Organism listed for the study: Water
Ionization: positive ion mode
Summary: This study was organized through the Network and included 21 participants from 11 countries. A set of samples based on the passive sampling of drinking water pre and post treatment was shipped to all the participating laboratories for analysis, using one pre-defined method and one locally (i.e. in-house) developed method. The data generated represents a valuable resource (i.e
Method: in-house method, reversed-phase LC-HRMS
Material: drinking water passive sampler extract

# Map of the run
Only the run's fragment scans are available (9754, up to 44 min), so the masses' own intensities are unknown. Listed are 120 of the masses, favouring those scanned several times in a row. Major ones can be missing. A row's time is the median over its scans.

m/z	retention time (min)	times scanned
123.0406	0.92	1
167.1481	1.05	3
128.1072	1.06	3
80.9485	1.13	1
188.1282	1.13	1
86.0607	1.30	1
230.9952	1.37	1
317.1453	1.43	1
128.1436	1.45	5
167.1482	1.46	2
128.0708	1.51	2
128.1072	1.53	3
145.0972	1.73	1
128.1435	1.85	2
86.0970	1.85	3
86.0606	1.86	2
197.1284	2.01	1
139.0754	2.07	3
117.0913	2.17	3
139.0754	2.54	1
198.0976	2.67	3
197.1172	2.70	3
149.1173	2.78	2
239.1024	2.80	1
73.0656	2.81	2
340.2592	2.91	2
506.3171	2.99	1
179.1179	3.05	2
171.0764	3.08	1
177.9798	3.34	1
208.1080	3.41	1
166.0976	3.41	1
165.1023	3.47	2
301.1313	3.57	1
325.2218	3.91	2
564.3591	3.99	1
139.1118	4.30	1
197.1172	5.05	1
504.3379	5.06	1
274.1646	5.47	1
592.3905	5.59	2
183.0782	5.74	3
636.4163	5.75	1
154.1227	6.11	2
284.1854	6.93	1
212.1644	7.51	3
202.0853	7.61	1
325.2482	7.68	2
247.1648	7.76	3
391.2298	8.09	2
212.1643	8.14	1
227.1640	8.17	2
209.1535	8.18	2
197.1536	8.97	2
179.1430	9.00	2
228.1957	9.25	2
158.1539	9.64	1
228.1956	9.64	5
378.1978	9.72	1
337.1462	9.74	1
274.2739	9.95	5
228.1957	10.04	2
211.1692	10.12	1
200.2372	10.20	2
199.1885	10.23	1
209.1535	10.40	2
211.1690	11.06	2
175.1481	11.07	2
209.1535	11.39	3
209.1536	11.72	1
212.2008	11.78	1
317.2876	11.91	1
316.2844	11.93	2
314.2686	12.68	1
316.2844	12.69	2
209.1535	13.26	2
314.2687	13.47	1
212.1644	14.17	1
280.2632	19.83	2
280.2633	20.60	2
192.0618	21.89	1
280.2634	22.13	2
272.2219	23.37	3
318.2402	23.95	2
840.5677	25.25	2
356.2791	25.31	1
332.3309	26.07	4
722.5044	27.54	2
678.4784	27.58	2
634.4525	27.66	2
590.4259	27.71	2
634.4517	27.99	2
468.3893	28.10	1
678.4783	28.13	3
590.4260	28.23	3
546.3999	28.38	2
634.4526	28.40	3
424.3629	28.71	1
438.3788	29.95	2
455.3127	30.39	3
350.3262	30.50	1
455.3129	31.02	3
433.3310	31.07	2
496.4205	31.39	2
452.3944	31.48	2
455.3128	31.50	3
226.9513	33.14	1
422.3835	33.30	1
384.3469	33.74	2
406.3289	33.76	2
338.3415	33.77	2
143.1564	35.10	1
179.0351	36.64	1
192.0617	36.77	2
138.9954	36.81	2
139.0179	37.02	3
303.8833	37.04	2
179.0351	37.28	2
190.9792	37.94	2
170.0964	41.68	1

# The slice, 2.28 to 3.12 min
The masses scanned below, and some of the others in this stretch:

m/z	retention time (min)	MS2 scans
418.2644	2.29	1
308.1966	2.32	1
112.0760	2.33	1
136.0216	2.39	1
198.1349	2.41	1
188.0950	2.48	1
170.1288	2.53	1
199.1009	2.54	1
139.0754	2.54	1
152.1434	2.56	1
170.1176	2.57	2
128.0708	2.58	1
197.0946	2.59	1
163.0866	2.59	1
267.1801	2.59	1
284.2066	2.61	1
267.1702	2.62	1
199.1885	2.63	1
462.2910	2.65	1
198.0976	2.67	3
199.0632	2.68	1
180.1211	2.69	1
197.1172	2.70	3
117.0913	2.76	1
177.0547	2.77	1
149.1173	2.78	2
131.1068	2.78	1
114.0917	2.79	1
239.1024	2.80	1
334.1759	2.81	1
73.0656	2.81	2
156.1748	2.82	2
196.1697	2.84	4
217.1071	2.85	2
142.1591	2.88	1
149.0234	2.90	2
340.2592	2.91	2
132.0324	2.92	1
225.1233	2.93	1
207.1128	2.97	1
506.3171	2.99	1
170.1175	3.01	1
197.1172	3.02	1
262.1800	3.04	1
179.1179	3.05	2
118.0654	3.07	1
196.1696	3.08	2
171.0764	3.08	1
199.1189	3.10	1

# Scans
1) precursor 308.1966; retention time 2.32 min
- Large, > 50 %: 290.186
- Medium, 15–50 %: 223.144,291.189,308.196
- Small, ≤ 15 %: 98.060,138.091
Ion formula C16H26N3O3+; adduct and structure open. Confidence 0.99.
Assigned peaks:
- 308.196 precursor
- 290.186 C16H24N3O2+ (loss of H2O)
- 223.144 C12H19N2O2+ (loss of C4H7NO)
- 138.091 C8H12NO+
- 98.060 C5H8NO+

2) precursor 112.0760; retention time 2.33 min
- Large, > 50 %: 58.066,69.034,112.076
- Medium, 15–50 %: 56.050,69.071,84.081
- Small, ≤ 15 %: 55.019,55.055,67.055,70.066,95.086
Ion formula C6H10NO+; adduct and structure open. Confidence 0.93.
Assigned peaks:
- 112.076 precursor
- 84.081 C5H10N+ (loss of CO)
- 70.066 C4H8N+ (loss of C2H2O)
- 69.071 C5H9+ (loss of HNCO)
- 69.034 C4H5O+ (loss of C2H5N)
- 67.055 C5H7+ (loss of CH3NO)
- 58.066 C3H8N+ (loss of C3H2O)
- 56.050 C3H6N+ (loss of C3H4O)
- 55.055 C4H7+ (loss of C2H3NO)
- 55.019 C3H3O+ (loss of C3H7N)

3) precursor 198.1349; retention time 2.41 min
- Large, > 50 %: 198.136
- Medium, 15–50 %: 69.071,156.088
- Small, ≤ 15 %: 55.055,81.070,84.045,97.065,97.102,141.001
Likely formula C8H15N5O ([M+H]+, ion C8H16N5O+). Confidence 0.95.
Assigned peaks:
- 198.136 precursor
- 156.088 C5H10N5O+ (loss of C3H6)
- 84.045 C4H6NO+
- 69.071 C5H9+
- 55.055 C4H7+
Ranked candidates for C8H15N5O [M+H]+:
- Atrazine-2-hydroxy, CCNc1nc(O)nc(NC(C)C)n1 0.11
- other 0.89

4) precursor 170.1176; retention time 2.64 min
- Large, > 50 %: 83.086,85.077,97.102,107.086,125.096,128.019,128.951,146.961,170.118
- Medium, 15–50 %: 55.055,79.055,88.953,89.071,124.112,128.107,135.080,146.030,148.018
Ion formula C9H16NO2+; adduct and structure open. Confidence 0.99.
Assigned peaks:
- 170.118 precursor
- 135.080 C9H11O+ (loss of H2O + NH3)
- 128.107 C7H14NO+ (loss of C2H2O)
- 125.096 C8H13O+ (loss of CH3NO)
- 124.112 C8H14N+ (loss of CH2O2)
- 107.086 C8H11+ (loss of CH5NO2)
- 97.102 C7H13+ (loss of C2H3NO2)
- 83.086 C6H11+ (loss of C3H5NO2)
- 79.055 C6H7+ (loss of C3H9NO2)
- 55.055 C4H7+

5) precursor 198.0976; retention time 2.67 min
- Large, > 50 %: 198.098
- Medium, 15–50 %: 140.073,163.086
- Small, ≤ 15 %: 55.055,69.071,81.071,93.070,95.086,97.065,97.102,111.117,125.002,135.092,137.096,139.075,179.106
Unknown.

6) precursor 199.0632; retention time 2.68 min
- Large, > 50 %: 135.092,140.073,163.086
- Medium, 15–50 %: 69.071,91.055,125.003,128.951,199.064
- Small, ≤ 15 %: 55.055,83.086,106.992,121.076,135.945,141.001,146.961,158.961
Losses from the precursor: HCl to 163.086. Small ions: 135.092 C8H11N2+, 121.076 C7H9N2+, 83.086 C6H11+.

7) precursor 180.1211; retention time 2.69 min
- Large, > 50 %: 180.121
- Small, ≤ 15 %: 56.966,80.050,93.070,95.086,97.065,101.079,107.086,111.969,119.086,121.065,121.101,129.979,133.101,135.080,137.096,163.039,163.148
Unassigned.

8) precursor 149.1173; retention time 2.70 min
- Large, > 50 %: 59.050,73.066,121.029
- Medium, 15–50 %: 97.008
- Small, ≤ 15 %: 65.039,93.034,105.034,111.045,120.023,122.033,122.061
Likely formula C7H16O3 ([M+H]+, ion C7H17O3+). Confidence 0.91. Class: Organooxygen compounds. This scan alone may not settle the call.
Assigned peaks:
- 73.066 C4H9O+ (loss of C3H8O2)
- 65.039 C5H5+
- 59.050 C3H7O+ (loss of C4H10O2)

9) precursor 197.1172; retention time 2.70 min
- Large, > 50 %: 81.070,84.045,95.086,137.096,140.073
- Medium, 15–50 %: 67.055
Best ion formula, uncertain: C11H17O3+. Confidence 0.73.
Assigned peaks:
- 137.096 C9H13O+ (loss of C2H4O2)
- 95.086 C7H11+
- 81.070 C6H9+
- 67.055 C5H7+

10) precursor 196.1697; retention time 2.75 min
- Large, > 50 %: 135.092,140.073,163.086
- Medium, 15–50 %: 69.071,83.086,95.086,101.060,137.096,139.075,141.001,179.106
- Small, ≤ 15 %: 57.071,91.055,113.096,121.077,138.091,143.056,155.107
Ion formula C12H22NO+; adduct and structure open. This scan alone may not settle the call. Much of the strong signal is not assigned to this ion.

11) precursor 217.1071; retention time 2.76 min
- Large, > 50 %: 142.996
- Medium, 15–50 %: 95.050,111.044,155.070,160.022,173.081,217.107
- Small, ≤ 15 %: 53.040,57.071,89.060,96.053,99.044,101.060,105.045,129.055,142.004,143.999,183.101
Best ion formula, uncertain: C10H17O5+. Confidence 0.52.
Assigned peaks:
- 217.107 precursor
- 173.081 C8H13O4+ (loss of C2H4O)
- 155.070 C8H11O3+ (loss of C2H6O2)
- 129.055 C6H9O3+ (loss of C4H8O2)
- 111.044 C6H7O2+
- 101.060 C5H9O2+
- 99.044 C5H7O2+
- 95.050 C6H7O+
- 89.060 C4H9O2+
- 57.071 C4H9+
- 53.040 C4H5+

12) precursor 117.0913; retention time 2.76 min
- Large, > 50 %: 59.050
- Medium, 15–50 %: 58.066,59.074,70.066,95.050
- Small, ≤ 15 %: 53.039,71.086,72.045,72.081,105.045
Possibly a dimer of the ion at 59.050. Losses from the precursor: CH2O2 to 71.086.

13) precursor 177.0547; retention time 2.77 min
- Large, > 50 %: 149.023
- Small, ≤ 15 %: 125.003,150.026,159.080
Best ion formula, uncertain: C10H9O3+. Possibly formed in the source. Confidence 0.52.
Assigned peaks:
- 149.023 C8H5O3+ (loss of C2H4)

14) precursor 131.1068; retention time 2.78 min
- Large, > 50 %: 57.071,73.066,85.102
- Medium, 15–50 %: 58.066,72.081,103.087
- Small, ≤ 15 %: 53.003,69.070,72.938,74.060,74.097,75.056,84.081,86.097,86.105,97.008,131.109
Losses from the precursor: CH2O2 to 85.102. Small ions: 103.087 C4H11N2O+, 84.081 C5H10N+.

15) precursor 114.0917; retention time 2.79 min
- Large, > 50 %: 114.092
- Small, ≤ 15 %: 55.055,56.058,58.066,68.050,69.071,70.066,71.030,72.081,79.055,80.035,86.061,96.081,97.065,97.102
Likely Caprolactam, OC1=NCCCCC1 or a close isomer (C6H11NO, [M+H]+). Confidence 0.72.
Assigned peaks:
- 114.092 precursor
- 97.065 C6H9O+ (loss of NH3)
- 96.081 C6H10N+ (loss of H2O)
- 86.061 C4H8NO+ (loss of C2H4)
- 79.055 C6H7+ (loss of H2O + NH3)
- 72.081 C4H10N+ (loss of C2H2O)
- 70.066 C4H8N+ (loss of C2H4O)
- 69.071 C5H9+ (loss of CH3NO)
- 68.050 C4H6N+ (loss of C2H6O)
- 58.066 C3H8N+ (loss of C3H4O)
- 55.055 C4H7+ (loss of C2H5NO)
Ranked candidates for C6H11NO [M+H]+:
- Caprolactam, OC1=NCCCCC1 0.35
- Cyclohexanone oxime, ON=C1CCCCC1 0.07
- other 0.58

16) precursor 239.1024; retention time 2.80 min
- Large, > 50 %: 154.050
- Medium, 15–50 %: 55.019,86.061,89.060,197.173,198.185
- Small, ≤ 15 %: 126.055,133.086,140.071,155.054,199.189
Likely formula C11H14N2O4 ([M+H]+, ion C11H15N2O4+). Confidence 0.75.
Assigned peaks:
- 154.050 C7H8NO3+ (loss of C4H7NO)
- 126.055 C6H8NO2+
- 89.060 C4H9O2+
- 86.061 C4H8NO+
- 55.019 C3H3O+
Ranked candidates for C11H14N2O4 [M+H]+:
- O=C1CCCN1C(=O)CCN1C(=O)CCC1=O (in silico) 0.11
- 1,3-bis(2-oxopyrrolidin-1-yl)propane-1,3-dione, O=C1CCCN1C(=O)CC(=O)N1CCCC1=O 0.07
- other 0.82

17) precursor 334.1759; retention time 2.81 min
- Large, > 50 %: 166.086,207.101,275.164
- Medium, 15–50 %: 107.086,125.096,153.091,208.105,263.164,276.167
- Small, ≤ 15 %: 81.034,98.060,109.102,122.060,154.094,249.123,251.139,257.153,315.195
Best ion formula, uncertain: C17H24N3O4+. The call may need more than this one scan. Confidence 0.76.
Assigned peaks:
- 263.164 C16H23O3+ (loss of CHN3O)
- 251.139 C13H19N2O3+ (loss of C4H5NO)
- 249.123 C13H17N2O3+ (loss of C4H7NO)
- 207.101 C12H15O3+
- 166.086 C9H12NO2+
- 153.091 C9H13O2+
- 125.096 C8H13O+
- 122.060 C7H8NO+
- 109.102 C8H13+
- 107.086 C8H11+
- 98.060 C5H8NO+
- 81.034 C5H5O+

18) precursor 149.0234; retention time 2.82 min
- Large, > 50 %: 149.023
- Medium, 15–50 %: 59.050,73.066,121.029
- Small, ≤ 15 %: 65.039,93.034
Ion formula C8H5O3+; adduct and structure open. This scan alone may not settle the call.

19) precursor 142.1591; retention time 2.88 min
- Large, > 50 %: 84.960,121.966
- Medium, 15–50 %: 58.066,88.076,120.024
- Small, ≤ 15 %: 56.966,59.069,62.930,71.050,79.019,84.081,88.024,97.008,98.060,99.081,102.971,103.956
Best ion formula, uncertain: C9H20N+. The call may need more than this one scan. Much of the strong signal is not assigned to this ion.

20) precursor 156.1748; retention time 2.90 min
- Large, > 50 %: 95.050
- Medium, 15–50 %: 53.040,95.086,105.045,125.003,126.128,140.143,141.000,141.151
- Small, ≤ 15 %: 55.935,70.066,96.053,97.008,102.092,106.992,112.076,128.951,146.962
Best ion formula, uncertain: C10H22N+. Much of the strong signal is not assigned to this ion.

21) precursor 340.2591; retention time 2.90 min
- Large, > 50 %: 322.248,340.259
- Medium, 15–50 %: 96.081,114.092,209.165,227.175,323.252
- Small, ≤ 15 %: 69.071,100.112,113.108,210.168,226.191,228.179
[M+H]+ of C18H33N3O3, probably O=C1CCCCCNC(=O)CCCCCNC(=O)CCCCCN1. Confidence 0.74. Class: Lactams.
Assigned peaks:
- 340.259 precursor
- 322.248 C18H32N3O2+ (loss of H2O)
- 227.175 C12H23N2O2+
- 226.191 C12H24N3O+
- 209.165 C12H21N2O+
- 114.092 C6H12NO+
- 113.108 C6H13N2+
- 100.112 C6H14N+
- 96.081 C6H10N+
Ranked candidates for C18H33N3O3 [M+H]+:
- O=C1CCCCCNC(=O)CCCCCNC(=O)CCCCCN1 0.74
- other 0.26

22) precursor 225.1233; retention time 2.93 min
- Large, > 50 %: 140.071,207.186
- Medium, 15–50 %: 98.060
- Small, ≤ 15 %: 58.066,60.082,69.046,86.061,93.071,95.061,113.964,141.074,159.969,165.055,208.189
Best ion formula, uncertain: C11H17N2O3+. Confidence 0.64.
Assigned peaks:
- 165.055 C9H9O3+ (loss of C2H8N2)
- 140.071 C7H10NO2+ (loss of C4H7NO)
- 98.060 C5H8NO+
- 95.061 C5H7N2+
- 93.071 C7H9+
- 86.061 C4H8NO+
- 69.046 C3H5N2+
- 60.082 C3H10N+

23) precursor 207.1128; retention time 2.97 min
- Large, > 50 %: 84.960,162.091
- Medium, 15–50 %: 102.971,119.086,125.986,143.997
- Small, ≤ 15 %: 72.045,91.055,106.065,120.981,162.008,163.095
Ion formula C11H15N2O2+; adduct and structure open. Much of the strong signal is not assigned to this ion.

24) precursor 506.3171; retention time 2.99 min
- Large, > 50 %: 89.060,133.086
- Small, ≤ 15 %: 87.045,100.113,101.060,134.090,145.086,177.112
Likely formula C21H44O12 ([M+NH4]+, ion C21H48NO12+). Confidence 0.97.
Assigned peaks:
- 177.112 C8H17O4+
- 145.086 C7H13O3+
- 133.086 C6H13O3+
- 101.060 C5H9O2+
- 89.060 C4H9O2+
- 87.045 C4H7O2+
Ranked candidates for C21H44O12 [M+NH4]+:
- OCCOCCOCCOCCOCCOCC(O)COCCOCCOCCOCCO (in silico) 0.06
- OCCOCCOCCOCCOCCOCCOCC(O)COCCOCCOCCO (in silico) 0.06
- other 0.88

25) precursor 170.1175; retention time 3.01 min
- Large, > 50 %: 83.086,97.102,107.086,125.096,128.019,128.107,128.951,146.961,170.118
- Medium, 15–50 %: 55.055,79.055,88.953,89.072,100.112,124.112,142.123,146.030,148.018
Ion formula C9H16NO2+; adduct and structure open. Confidence 0.99.
Assigned peaks:
- 170.118 precursor
- 142.123 C8H16NO+ (loss of CO)
- 128.107 C7H14NO+ (loss of C2H2O)
- 125.096 C8H13O+ (loss of CH3NO)
- 124.112 C8H14N+ (loss of CH2O2)
- 107.086 C8H11+ (loss of CH5NO2)
- 100.112 C6H14N+ (loss of C3H2O2)
- 97.102 C7H13+ (loss of C2H3NO2)
- 83.086 C6H11+ (loss of C3H5NO2)
- 79.055 C6H7+ (loss of C3H9NO2)
- 55.055 C4H7+

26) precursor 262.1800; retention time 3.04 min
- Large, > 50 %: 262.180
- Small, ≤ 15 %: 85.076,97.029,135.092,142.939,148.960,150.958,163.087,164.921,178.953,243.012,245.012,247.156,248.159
Best ion formula, uncertain: C16H24NO2+.

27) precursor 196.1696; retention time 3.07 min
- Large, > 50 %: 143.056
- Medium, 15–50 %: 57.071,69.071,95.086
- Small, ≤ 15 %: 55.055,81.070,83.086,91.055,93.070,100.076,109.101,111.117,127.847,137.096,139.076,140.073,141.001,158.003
Best ion formula, uncertain: C12H22NO+. Much of the strong signal is not assigned to this ion.

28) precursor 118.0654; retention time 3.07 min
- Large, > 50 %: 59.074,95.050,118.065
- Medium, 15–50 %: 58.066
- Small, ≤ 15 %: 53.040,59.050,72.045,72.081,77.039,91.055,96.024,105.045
Best ion formula, uncertain: C8H8N+. The call may need more than this one scan.

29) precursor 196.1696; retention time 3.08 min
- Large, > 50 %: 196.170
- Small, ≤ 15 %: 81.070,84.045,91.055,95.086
Likely formula C12H21NO ([M+H]+, ion C12H22NO+). Confidence 0.72.
Assigned peaks:
- 196.170 precursor
- 95.086 C7H11+
- 91.055 C7H7+
- 84.045 C4H6NO+
- 81.070 C6H9+
Ranked candidates for C12H21NO [M+H]+:
- Calyxamine A, CC(=O)CC1=CC(C)(C)NC(C)(C)C1 0.09
- CC12CCC(CC1=CC(N)O)C2(C)C 0.05
- other 0.86

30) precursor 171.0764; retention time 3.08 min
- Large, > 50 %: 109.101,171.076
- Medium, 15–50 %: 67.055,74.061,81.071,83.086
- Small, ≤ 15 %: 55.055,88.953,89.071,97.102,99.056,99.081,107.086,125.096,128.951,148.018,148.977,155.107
Best ion formula, uncertain: C7H11N2O3+. The call may need more than this one scan.

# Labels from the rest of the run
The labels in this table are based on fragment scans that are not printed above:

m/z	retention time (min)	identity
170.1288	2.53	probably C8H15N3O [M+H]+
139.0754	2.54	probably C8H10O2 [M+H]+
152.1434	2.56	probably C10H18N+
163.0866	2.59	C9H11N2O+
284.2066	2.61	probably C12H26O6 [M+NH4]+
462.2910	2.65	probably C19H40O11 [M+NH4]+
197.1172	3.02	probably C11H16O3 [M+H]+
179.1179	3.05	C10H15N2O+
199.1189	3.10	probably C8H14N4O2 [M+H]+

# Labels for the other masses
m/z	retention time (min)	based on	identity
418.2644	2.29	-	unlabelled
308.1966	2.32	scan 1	C16H26N3O3+
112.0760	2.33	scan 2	C6H10NO+
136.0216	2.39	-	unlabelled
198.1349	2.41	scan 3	probably C8H15N5O [M+H]+
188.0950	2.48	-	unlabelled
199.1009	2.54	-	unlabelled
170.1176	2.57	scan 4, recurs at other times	C9H16NO2+ (perhaps background, or a peak's tail)
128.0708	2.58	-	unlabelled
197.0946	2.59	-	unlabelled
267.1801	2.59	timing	probably [M+H]+ of the molecule that gives 284.2066 (C12H26O6)
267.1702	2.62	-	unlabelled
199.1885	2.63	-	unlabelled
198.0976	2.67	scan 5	unlabelled
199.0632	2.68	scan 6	unlabelled
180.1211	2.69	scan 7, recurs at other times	unlabelled (perhaps background, or a peak's tail)
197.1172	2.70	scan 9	tentatively C11H17O3+
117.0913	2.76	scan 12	unlabelled
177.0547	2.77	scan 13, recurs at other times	tentatively C10H9O3+ (perhaps background, or a peak's tail)
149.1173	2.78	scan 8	probably C7H16O3 [M+H]+
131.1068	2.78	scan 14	unlabelled
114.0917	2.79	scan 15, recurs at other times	likely Caprolactam or an isomer, C6H11NO [M+H]+, usually a lab contaminant (perhaps background, or a peak's tail)
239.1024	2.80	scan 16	probably C11H14N2O4 [M+H]+
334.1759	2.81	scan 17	tentatively C17H24N3O4+
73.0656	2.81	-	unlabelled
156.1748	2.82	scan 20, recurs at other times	tentatively C10H22N+ (the spectrum may be mixed) (perhaps background, or a peak's tail)
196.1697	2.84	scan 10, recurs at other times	probably C12H22NO+ (the spectrum may be mixed) (perhaps background, or a peak's tail)
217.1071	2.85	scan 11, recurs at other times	tentatively C10H17O5+ (perhaps background, or a peak's tail)
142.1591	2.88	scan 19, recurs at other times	tentatively C9H20N+ (the spectrum may be mixed) (perhaps background, or a peak's tail)
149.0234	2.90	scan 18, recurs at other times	probably C8H5O3+ (perhaps background, or a peak's tail)
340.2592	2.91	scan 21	likely O=C1CCCCCNC(=O)CCCCCNC(=O)CCCCCN1, C18H33N3O3 [M+H]+, usually a lab contaminant
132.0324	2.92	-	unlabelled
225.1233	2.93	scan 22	tentatively C11H17N2O3+
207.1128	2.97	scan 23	probably C11H15N2O2+ (the spectrum may be mixed)
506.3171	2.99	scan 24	probably C21H44O12 [M+NH4]+
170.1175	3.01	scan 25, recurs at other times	C9H16NO2+ (perhaps background, or a peak's tail)
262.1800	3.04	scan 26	tentatively C16H24NO2+
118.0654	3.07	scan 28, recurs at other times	tentatively C8H8N+ (perhaps background, or a peak's tail)
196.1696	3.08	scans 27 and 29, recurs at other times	probably C12H21NO [M+H]+ (perhaps background, or a peak's tail)
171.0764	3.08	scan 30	tentatively C7H11N2O3+

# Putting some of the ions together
- At 2.61 min, 2 masses probably come from one molecule, C12H26O6: 284.2066 [M+NH4]+ and 267.1801 [M+H]+.